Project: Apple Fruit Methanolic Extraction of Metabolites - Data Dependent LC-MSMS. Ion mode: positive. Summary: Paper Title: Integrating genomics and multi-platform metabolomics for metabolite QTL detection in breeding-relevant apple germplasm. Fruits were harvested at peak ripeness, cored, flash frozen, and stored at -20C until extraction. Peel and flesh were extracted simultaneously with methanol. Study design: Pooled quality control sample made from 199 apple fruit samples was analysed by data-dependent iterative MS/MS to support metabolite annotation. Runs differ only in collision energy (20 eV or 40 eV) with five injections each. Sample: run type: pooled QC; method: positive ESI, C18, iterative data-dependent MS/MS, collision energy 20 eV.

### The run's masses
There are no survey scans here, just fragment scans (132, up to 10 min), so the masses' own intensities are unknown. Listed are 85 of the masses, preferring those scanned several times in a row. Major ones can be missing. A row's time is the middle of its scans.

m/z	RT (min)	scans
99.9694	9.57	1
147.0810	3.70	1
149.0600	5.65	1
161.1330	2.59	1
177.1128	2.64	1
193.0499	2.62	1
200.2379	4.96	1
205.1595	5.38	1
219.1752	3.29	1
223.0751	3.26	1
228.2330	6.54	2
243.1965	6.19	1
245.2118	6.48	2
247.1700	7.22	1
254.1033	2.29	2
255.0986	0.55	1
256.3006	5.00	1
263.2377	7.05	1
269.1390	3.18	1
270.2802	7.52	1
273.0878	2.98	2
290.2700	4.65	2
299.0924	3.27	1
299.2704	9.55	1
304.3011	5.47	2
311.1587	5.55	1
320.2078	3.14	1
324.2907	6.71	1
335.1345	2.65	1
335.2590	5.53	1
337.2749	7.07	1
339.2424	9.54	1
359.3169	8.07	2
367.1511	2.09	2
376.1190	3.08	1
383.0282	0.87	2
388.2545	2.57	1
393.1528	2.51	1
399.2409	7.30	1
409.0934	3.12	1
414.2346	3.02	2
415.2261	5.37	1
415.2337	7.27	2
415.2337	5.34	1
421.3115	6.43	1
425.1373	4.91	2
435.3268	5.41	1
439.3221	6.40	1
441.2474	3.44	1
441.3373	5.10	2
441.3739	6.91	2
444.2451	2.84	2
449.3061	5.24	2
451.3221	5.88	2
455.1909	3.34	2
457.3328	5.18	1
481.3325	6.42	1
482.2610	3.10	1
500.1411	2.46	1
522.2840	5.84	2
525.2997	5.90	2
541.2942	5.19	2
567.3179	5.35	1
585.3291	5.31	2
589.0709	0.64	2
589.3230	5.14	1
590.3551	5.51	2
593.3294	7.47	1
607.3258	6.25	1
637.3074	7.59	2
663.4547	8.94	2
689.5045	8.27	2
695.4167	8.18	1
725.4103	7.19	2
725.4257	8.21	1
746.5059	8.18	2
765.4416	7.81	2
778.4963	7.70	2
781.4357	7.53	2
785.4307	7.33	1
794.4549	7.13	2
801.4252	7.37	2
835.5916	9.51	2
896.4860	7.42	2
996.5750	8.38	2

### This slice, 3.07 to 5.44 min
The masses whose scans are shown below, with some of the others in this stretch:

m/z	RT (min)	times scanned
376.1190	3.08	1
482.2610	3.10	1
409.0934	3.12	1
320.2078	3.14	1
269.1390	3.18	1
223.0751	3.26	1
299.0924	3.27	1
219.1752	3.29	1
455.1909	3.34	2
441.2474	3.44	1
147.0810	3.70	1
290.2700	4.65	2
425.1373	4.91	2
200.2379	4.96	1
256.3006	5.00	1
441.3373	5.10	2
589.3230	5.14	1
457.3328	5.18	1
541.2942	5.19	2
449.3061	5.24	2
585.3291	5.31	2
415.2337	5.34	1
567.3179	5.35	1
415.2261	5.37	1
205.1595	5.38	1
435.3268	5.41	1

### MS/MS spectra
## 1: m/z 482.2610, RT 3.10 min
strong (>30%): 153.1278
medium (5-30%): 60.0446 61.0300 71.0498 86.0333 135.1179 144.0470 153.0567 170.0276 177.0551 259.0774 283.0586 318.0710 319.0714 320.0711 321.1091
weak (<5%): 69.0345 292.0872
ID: By mass alone: 135.1179 C10H15+, 71.0498 C4H7O+, 60.0446 C2H6NO+.

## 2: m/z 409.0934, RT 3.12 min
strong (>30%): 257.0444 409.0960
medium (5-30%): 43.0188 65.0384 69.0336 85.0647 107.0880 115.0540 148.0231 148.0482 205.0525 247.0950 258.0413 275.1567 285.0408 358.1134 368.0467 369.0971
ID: Ion C22H17O8+, likely [M+H]+ of C22H16O8; structure open. Likely class: Flavonoids. This scan alone may not settle the call.
Candidates for C22H17O8 [M]+, with the chance of each:
  0.13 Oc1cc(O)c2cc3c4c(c(O)cc3[o+]c2c1)CC(O)C(c1ccc(O)c(O)c1)O4
  0.87 other
Peak assignments:
  m/z 43.0188 C2H3O+
  m/z 65.0384 C5H5+
  m/z 69.0336 C4H5O+
  m/z 115.0540 C9H7+
  m/z 257.0444 C14H9O5+ loss of C8H8O3
  m/z 285.0408 C15H9O6+ loss of C7H8O2
  m/z 409.0960 precursor

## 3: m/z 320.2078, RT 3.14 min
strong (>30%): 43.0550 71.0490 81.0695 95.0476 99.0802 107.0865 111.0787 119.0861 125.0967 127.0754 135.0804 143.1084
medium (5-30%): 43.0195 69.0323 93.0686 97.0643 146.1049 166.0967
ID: Tentative composition C15H30NO6+. This spectrum alone may not be enough to confirm it.
Candidates for C15H26O6 [M+NH4]+, with the chance of each:
  0.10 CC1(C)OCC(C2OC(C)(C)OC2C2COC(C)(C)O2)O1
  0.05 COC1(C)C(C)(C2COC(C)(C)O2)OC2(C)OCOC21C
  0.85 other
Peak assignments:
  m/z 43.0550 C3H7+
  m/z 71.0490 C4H7O+
  m/z 81.0695 C6H9+
  m/z 97.0643 C6H9O+
  m/z 99.0802 C6H11O+
  m/z 107.0865 C8H11+
  m/z 119.0861 C9H11+
  m/z 125.0967 C8H13O+ loss of C7H17NO5
  m/z 127.0754 C7H11O2+ loss of C8H19NO4
  m/z 135.0804 C9H11O+

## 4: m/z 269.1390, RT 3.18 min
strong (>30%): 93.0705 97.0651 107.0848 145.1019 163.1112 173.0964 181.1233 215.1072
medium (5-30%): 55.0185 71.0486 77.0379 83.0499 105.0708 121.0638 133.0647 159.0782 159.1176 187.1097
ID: Ion formula C14H21O5+; adduct and structure open.
Peak assignments:
  m/z 55.0185 C3H3O+
  m/z 71.0486 C4H7O+ loss of C10H14O4
  m/z 77.0379 C6H5+ loss of C8H16O5
  m/z 83.0499 C5H7O+ loss of C9H14O4
  m/z 93.0705 C7H9+ loss of C7H12O5
  m/z 97.0651 C6H9O+ loss of C8H12O4
  m/z 105.0708 C8H9+ loss of C6H12O5
  m/z 107.0848 C8H11+ loss of C6H10O5
  m/z 133.0647 C9H9O+ loss of C5H12O4
  m/z 145.1019 C11H13+ loss of C3H8O5
  m/z 159.1176 C12H15+ loss of C2H6O5
  m/z 163.1112 C11H15O+ loss of C3H6O4
  m/z 173.0964 C12H13O+
  m/z 181.1233 C11H17O2+ loss of C3H4O3
  m/z 215.1072 C14H15O2+ loss of 3 H2O

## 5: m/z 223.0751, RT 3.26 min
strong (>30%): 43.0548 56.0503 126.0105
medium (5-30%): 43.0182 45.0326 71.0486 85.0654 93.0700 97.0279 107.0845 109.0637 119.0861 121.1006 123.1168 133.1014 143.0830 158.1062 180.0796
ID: Tentatively Acetamiprid, CC(=NC#N)N(C)Cc1ccc(Cl)nc1 (C10H11ClN4, [M+H]+). Likely class: Pyridines and derivatives.
Candidates for C10H11ClN4 [M+H]+, with the chance of each:
  0.58 Acetamiprid, CC(=NC#N)N(C)Cc1ccc(Cl)nc1
  0.42 other
Peak assignments:
  m/z 43.0548 C3H7+ loss of C7H5ClN4
  m/z 56.0503 C3H6N+ loss of C7H6ClN3
  m/z 93.0700 C7H9+ loss of C3H3ClN4
  m/z 126.0105 C6H5ClN+ loss of C4H7N3

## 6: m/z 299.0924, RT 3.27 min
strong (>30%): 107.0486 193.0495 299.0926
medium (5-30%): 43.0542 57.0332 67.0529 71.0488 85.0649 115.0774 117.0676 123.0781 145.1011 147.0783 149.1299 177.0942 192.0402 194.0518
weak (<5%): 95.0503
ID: Ion C17H15O5+, likely [M+H]+ of C17H14O5; structure open.
Peak assignments:
  m/z 43.0542 C3H7+
  m/z 57.0332 C3H5O+
  m/z 71.0488 C4H7O+
  m/z 85.0649 C5H9O+
  m/z 95.0503 C6H7O+
  m/z 107.0486 C7H7O+ loss of C10H8O4
  m/z 193.0495 C10H9O4+ loss of C7H6O
  m/z 299.0926 precursor

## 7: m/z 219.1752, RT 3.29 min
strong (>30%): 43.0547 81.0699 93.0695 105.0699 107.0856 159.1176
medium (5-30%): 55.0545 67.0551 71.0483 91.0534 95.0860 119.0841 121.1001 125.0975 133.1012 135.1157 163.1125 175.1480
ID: Ion formula C15H23O+; adduct and structure open.
Peak assignments:
  m/z 43.0547 C3H7+ loss of C12H16O
  m/z 55.0545 C4H7+ loss of C11H16O
  m/z 67.0551 C5H7+ loss of C10H16O
  m/z 71.0483 C4H7O+ loss of C11H16
  m/z 81.0699 C6H9+ loss of C9H14O
  m/z 93.0695 C7H9+ loss of C8H14O
  m/z 95.0860 C7H11+ loss of C8H12O
  m/z 105.0699 C8H9+ loss of C7H14O
  m/z 107.0856 C8H11+ loss of C7H12O
  m/z 133.1012 C10H13+ loss of C5H10O
  m/z 159.1176 C12H15+ loss of C3H8O
  m/z 163.1125 C11H15O+ loss of C4H8
  m/z 175.1480 C13H19+ loss of C2H4O

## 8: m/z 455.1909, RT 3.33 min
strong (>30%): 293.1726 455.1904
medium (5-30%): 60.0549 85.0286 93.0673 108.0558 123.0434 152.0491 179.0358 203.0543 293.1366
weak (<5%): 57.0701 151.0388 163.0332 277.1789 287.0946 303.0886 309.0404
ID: Neutral losses: C6H10O5 to 293.1366. By mass alone: 85.0286 C4H5O2+, 57.0701 C4H9+.

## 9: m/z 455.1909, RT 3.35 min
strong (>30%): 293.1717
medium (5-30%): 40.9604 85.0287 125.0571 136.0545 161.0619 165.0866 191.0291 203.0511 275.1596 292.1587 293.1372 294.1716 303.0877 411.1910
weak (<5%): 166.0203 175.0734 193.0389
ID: Neutral losses: C6H10O5 to 293.1372. By mass alone: 85.0287 C4H5O2+.

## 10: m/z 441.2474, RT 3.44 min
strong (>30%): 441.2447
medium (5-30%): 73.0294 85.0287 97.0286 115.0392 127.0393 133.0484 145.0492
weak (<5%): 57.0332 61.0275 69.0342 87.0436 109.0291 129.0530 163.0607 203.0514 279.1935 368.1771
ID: Ion C21H38NaO8+, likely [M+Na]+ of C21H38O8; structure open.
Peak assignments:
  m/z 57.0332 C3H5O+
  m/z 61.0275 C2H5O2+
  m/z 69.0342 C4H5O+
  m/z 73.0294 C3H5O2+
  m/z 85.0287 C4H5O2+
  m/z 87.0436 C4H7O2+
  m/z 97.0286 C5H5O2+
  m/z 109.0291 C6H5O2+
  m/z 115.0392 C5H7O3+
  m/z 127.0393 C6H7O3+
  m/z 129.0530 C4H10NaO3+
  m/z 145.0492 C6H9O4+
  m/z 163.0607 C6H11O5+
  m/z 279.1935 C15H28NaO3+ loss of C6H10O5
  m/z 441.2447 precursor

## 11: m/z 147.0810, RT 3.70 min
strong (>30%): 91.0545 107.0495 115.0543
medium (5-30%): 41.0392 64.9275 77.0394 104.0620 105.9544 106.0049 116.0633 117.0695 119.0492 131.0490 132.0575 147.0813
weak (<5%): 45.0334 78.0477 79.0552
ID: Ion formula C10H11O+; adduct and structure open.
Peak assignments:
  m/z 41.0392 C3H5+ loss of C7H6O
  m/z 45.0334 C2H5O+ loss of C8H6
  m/z 77.0394 C6H5+ loss of C4H6O
  m/z 79.0552 C6H7+ loss of C4H4O
  m/z 91.0545 C7H7+ loss of C3H4O
  m/z 104.0620 C8H8+•
  m/z 107.0495 C7H7O+ loss of C3H4
  m/z 115.0543 C9H7+ loss of CH4O
  m/z 116.0633 C9H8+•
  m/z 117.0695 C9H9+ loss of CH2O
  m/z 119.0492 C8H7O+ loss of C2H4
  m/z 131.0490 C9H7O+ loss of CH4
  m/z 132.0575 C9H8O+•
  m/z 147.0813 precursor

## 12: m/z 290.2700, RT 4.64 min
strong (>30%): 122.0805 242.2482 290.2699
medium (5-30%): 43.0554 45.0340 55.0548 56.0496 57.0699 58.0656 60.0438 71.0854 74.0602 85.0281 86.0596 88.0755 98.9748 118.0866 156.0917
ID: Tentative composition C16H36NO3+.
Candidates for C16H32O3 [M+NH4]+, with the chance of each:
  0.07 hydroxyhexadecanoate, CCCCCCCCCCCCCCC(O)C(=O)O
  0.03 16-hydroxypalmitic acid, O=C(O)CCCCCCCCCCCCCCCO
  0.90 other
Peak assignments:
  m/z 45.0340 C2H5O+
  m/z 55.0548 C4H7+
  m/z 56.0496 C3H6N+
  m/z 57.0699 C4H9+
  m/z 58.0656 C3H8N+
  m/z 60.0438 C2H6NO+
  m/z 71.0854 C5H11+
  m/z 74.0602 C3H8NO+
  m/z 85.0281 C4H5O2+
  m/z 86.0596 C4H8NO+
  m/z 88.0755 C4H10NO+
  m/z 118.0866 C5H12NO2+ loss of C11H24O
  m/z 122.0805 C4H12NO3+ loss of C12H24
  m/z 242.2482 C15H32NO+ loss of CH4O2
  m/z 290.2699 precursor

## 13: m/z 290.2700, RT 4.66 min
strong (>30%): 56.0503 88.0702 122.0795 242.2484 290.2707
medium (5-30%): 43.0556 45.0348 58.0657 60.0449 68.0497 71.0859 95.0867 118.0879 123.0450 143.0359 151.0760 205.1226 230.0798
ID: Tentative composition C16H36NO3+.
Peak assignments:
  m/z 56.0503 C3H6N+
  m/z 58.0657 C3H8N+
  m/z 60.0449 C2H6NO+
  m/z 68.0497 C4H6N+
  m/z 71.0859 C5H11+
  m/z 95.0867 C7H11+
  m/z 242.2484 C15H32NO+ loss of CH4O2
  m/z 290.2707 precursor

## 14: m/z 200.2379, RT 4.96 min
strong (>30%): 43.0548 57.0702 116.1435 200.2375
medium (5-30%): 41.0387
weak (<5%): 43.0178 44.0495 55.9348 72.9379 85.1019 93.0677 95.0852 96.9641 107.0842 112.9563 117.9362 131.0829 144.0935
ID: Ion formula C13H30N+; adduct and structure open. Likely class: Organonitrogen compounds.
Peak assignments:
  m/z 41.0387 C3H5+
  m/z 43.0548 C3H7+ loss of C10H23N
  m/z 44.0495 C2H6N+ loss of C11H24
  m/z 57.0702 C4H9+ loss of C9H21N
  m/z 85.1019 C6H13+ loss of C7H17N
  m/z 116.1435 C7H18N+ loss of C6H12
  m/z 200.2375 precursor

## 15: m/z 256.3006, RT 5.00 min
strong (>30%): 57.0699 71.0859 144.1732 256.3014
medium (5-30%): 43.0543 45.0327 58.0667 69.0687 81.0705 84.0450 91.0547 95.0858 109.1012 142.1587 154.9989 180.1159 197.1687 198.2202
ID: Ion formula C17H38N+; adduct and structure open. Likely class: Organonitrogen compounds.
Peak assignments:
  m/z 43.0543 C3H7+
  m/z 57.0699 C4H9+ loss of C13H29N
  m/z 71.0859 C5H11+ loss of C12H27N
  m/z 142.1587 C9H20N+ loss of C8H18
  m/z 256.3014 precursor

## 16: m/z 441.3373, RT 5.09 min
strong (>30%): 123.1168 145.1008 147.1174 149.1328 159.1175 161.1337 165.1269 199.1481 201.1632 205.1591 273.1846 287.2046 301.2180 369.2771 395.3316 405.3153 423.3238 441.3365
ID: Ion formula C29H45O3+; adduct and structure open. This scan alone may not settle the call.
Peak assignments:
  m/z 123.1168 C9H15+
  m/z 145.1008 C11H13+
  m/z 147.1174 C11H15+
  m/z 149.1328 C11H17+
  m/z 159.1175 C12H15+
  m/z 161.1337 C12H17+
  m/z 165.1269 C11H17O+
  m/z 199.1481 C15H19+
  m/z 201.1632 C15H21+
  m/z 205.1591 C14H21O+
  m/z 273.1846 C18H25O2+ loss of C11H20O
  m/z 301.2180 C20H29O2+ loss of C9H16O
  m/z 395.3316 C28H43O+ loss of CH2O2
  m/z 405.3153 C29H41O+ loss of 2 H2O
  m/z 441.3365 precursor

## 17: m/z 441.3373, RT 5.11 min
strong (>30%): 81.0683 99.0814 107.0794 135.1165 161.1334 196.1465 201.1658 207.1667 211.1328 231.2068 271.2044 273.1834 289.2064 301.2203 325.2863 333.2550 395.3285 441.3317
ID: By mass alone: 161.1334 C12H17+, 135.1165 C10H15+, 99.0814 C6H11O+.

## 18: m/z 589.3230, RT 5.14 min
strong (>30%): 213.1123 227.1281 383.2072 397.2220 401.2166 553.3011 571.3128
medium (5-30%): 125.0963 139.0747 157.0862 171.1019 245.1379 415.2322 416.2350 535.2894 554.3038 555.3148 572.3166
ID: Tentative composition C29H49O12+.
Peak assignments:
  m/z 125.0963 C8H13O+
  m/z 139.0747 C8H11O2+
  m/z 157.0862 C8H13O3+
  m/z 171.1019 C9H15O3+
  m/z 213.1123 C11H17O4+
  m/z 227.1281 C12H19O4+
  m/z 245.1379 C12H21O5+
  m/z 383.2072 C20H31O7+
  m/z 397.2220 C21H33O7+ loss of C8H16O5
  m/z 401.2166 C20H33O8+ loss of C9H16O4
  m/z 415.2322 C21H35O8+ loss of C8H14O4
  m/z 535.2894 C29H43O9+ loss of 3 H2O
  m/z 553.3011 C29H45O10+ loss of 2 H2O
  m/z 571.3128 C29H47O11+ loss of H2O

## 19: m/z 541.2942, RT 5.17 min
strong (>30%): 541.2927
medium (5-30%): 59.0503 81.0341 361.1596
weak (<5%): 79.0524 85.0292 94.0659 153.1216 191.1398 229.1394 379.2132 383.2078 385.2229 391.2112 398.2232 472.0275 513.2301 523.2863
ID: By mass alone: 94.0659 C6H8N+, 85.0292 C4H5O2+, 81.0341 C5H5O+, 59.0503 C3H7O+.

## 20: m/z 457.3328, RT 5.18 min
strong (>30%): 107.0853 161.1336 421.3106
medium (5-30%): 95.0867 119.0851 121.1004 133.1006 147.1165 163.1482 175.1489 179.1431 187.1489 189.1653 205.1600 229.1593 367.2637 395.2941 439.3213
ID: Tentative composition C29H45O4+. This scan alone may not settle the call.
Peak assignments:
  m/z 95.0867 C7H11+
  m/z 107.0853 C8H11+
  m/z 119.0851 C9H11+
  m/z 121.1004 C9H13+
  m/z 133.1006 C10H13+
  m/z 147.1165 C11H15+
  m/z 161.1336 C12H17+
  m/z 163.1482 C12H19+
  m/z 175.1489 C13H19+
  m/z 179.1431 C12H19O+
  m/z 187.1489 C14H19+
  m/z 189.1653 C14H21+
  m/z 205.1600 C14H21O+
  m/z 229.1593 C16H21O+
  m/z 367.2637 C25H35O2+ loss of C4H10O2
  m/z 395.2941 C27H39O2+ loss of C2H6O2
  m/z 421.3106 C29H41O2+ loss of 2 H2O
  m/z 439.3213 C29H43O3+ loss of H2O

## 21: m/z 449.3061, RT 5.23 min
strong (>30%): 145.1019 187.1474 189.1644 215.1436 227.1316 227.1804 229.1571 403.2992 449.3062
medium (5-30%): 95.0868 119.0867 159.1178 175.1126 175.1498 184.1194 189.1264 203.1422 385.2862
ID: Tentative composition C30H41O3+.
Peak assignments:
  m/z 119.0867 C9H11+
  m/z 145.1019 C11H13+
  m/z 159.1178 C12H15+
  m/z 175.1126 C12H15O+
  m/z 187.1474 C14H19+
  m/z 189.1644 C14H21+
  m/z 203.1422 C14H19O+
  m/z 215.1436 C15H19O+
  m/z 227.1804 C17H23+
  m/z 403.2992 C29H39O+ loss of CH2O2
  m/z 449.3062 precursor

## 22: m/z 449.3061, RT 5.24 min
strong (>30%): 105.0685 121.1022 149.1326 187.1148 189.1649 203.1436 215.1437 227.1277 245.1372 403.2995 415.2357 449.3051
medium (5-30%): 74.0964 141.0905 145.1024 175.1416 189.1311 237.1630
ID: Tentative composition C30H41O3+. This scan alone may not settle the call.

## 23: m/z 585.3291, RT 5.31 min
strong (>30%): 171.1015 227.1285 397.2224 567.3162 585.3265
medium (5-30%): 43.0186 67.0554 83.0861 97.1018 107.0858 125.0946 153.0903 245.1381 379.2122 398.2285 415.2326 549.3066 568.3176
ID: Tentative composition C30H49O11+.
Peak assignments:
  m/z 43.0186 C2H3O+
  m/z 67.0554 C5H7+
  m/z 83.0861 C6H11+
  m/z 97.1018 C7H13+
  m/z 107.0858 C8H11+
  m/z 171.1015 C9H15O3+
  m/z 227.1285 C12H19O4+
  m/z 245.1381 C12H21O5+
  m/z 379.2122 C21H31O6+
  m/z 397.2224 C21H33O7+ loss of C9H16O4
  m/z 415.2326 C21H35O8+ loss of C9H14O3
  m/z 549.3066 C30H45O9+ loss of 2 H2O
  m/z 567.3162 C30H47O10+ loss of H2O
  m/z 585.3265 precursor

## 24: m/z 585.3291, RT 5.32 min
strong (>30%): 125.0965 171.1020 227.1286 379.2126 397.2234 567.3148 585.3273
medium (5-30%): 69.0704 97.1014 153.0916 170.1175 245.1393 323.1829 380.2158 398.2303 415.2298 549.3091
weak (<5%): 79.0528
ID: Tentative composition C30H49O11+.
Peak assignments:
  m/z 69.0704 C5H9+
  m/z 97.1014 C7H13+
  m/z 125.0965 C8H13O+
  m/z 153.0916 C9H13O2+
  m/z 171.1020 C9H15O3+
  m/z 227.1286 C12H19O4+
  m/z 245.1393 C12H21O5+
  m/z 379.2126 C21H31O6+
  m/z 397.2234 C21H33O7+ loss of C9H16O4
  m/z 549.3091 C30H45O9+ loss of 2 H2O
  m/z 567.3148 C30H47O10+ loss of H2O
  m/z 585.3273 precursor

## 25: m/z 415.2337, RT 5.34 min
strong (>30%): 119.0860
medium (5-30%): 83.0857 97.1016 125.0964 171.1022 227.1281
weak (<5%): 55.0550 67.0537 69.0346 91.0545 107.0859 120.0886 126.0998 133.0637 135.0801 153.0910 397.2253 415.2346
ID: Formula candidates: C21H35O8+ 0.80; C22H31N4O4+ 0.08. The first would be C21H34O8 as [M+H]+. Assuming C21H35O8+: assigned product ions: 227.1281 C12H19O4+, 171.1022 C9H15O3+, 125.0964 C8H13O+, 119.0860 C9H11+, 107.0859 C8H11+, 97.1016 C7H13+, 83.0857 C6H11+, 55.0550 C4H7+.

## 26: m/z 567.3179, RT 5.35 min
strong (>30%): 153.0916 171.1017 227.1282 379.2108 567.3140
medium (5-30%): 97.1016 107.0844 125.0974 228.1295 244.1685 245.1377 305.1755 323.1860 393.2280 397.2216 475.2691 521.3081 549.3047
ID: Neutral losses: H2O to 549.3047. Formula candidates: C30H47O10+ 0.83. Assuming C30H47O10+: fragments: 549.3047 C30H45O9+, 475.2691 C27H39O7+, 397.2216 C21H33O7+, 393.2280 C22H33O6+, 379.2108 C21H31O6+, 323.1860 C18H27O5+, 305.1755 C18H25O4+, 245.1377 C12H21O5+, 227.1282 C12H19O4+, 171.1017 C9H15O3+, 153.0916 C9H13O2+, 97.1016 C7H13+.

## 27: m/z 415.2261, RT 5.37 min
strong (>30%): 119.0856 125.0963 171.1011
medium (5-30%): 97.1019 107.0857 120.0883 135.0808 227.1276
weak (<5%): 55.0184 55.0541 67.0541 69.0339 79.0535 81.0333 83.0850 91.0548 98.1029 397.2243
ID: Formula candidates: C21H36O6P+ 0.54; C23H31N2O5+ 0.11. The first would be C21H35O6P as [M+H]+. Assuming C21H36O6P+: peaks explained: 171.1011 C9H15O3+, 135.0808 C9H11O+, 125.0963 C8H13O+, 119.0856 C9H11+, 107.0857 C8H11+, 97.1019 C7H13+, 79.0535 C6H7+.

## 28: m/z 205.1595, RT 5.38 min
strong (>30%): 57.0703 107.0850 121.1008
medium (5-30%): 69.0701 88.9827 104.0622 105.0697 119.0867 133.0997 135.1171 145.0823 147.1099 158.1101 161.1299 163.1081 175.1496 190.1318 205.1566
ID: Ion formula C14H21O+; adduct and structure open.
Candidates for C14H20O [M+H]+, with the chance of each:
  0.07 4,8-dimethyltetracyclo[7.2.1.02,8.03,7]dodecan-10-one, CC1CCC2C1C1C3CC(=O)C(C3)C21C
  0.05 5-methyl-1-(4-methylcyclohexa-1,5-dien-1-yl)hex-4-en-3-one, CC(C)=CC(=O)CCC1=CCC(C)C=C1
  0.88 other
Peak assignments:
  m/z 57.0703 C4H9+ loss of C10H12O
  m/z 69.0701 C5H9+ loss of C9H12O
  m/z 104.0622 C8H8+•
  m/z 105.0697 C8H9+ loss of C6H12O
  m/z 107.0850 C8H11+ loss of C6H10O
  m/z 119.0867 C9H11+ loss of C5H10O
  m/z 121.1008 C9H13+ loss of C5H8O
  m/z 135.1171 C10H15+ loss of C4H6O
  m/z 158.1101 C12H14+•
  m/z 175.1496 C13H19+ loss of CH2O

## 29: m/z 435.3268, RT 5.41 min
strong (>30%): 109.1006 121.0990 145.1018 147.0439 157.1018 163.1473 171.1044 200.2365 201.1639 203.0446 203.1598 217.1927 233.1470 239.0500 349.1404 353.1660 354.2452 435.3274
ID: Tentative composition C30H43O2+. Much of the strong signal is not assigned to this ion.

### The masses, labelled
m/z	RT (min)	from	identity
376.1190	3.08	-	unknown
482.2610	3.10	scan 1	unknown
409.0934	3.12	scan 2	probably C22H16O8 [M+H]+
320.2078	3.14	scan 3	tentatively C15H30NO6+
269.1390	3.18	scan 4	C14H21O5+
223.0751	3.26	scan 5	tentatively Acetamiprid, C10H11ClN4 [M+H]+
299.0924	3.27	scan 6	probably C17H14O5 [M+H]+
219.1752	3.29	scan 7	C15H23O+
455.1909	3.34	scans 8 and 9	unknown
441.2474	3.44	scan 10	probably C21H38O8 [M+Na]+
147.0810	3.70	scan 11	C10H11O+
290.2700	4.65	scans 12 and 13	tentatively C16H36NO3+
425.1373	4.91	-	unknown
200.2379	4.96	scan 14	C13H30N+
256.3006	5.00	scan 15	C17H38N+
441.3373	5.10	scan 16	probably C29H45O3+
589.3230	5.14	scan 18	tentatively C29H49O12+
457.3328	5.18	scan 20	tentatively C29H45O4+
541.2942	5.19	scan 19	unknown
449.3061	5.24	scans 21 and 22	tentatively C30H41O3+
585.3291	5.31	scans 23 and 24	tentatively C30H49O11+
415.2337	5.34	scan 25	unknown
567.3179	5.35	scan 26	unknown
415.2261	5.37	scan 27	unknown
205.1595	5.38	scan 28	C14H21O+
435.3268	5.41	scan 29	tentatively C30H43O2+ (the spectrum may be mixed)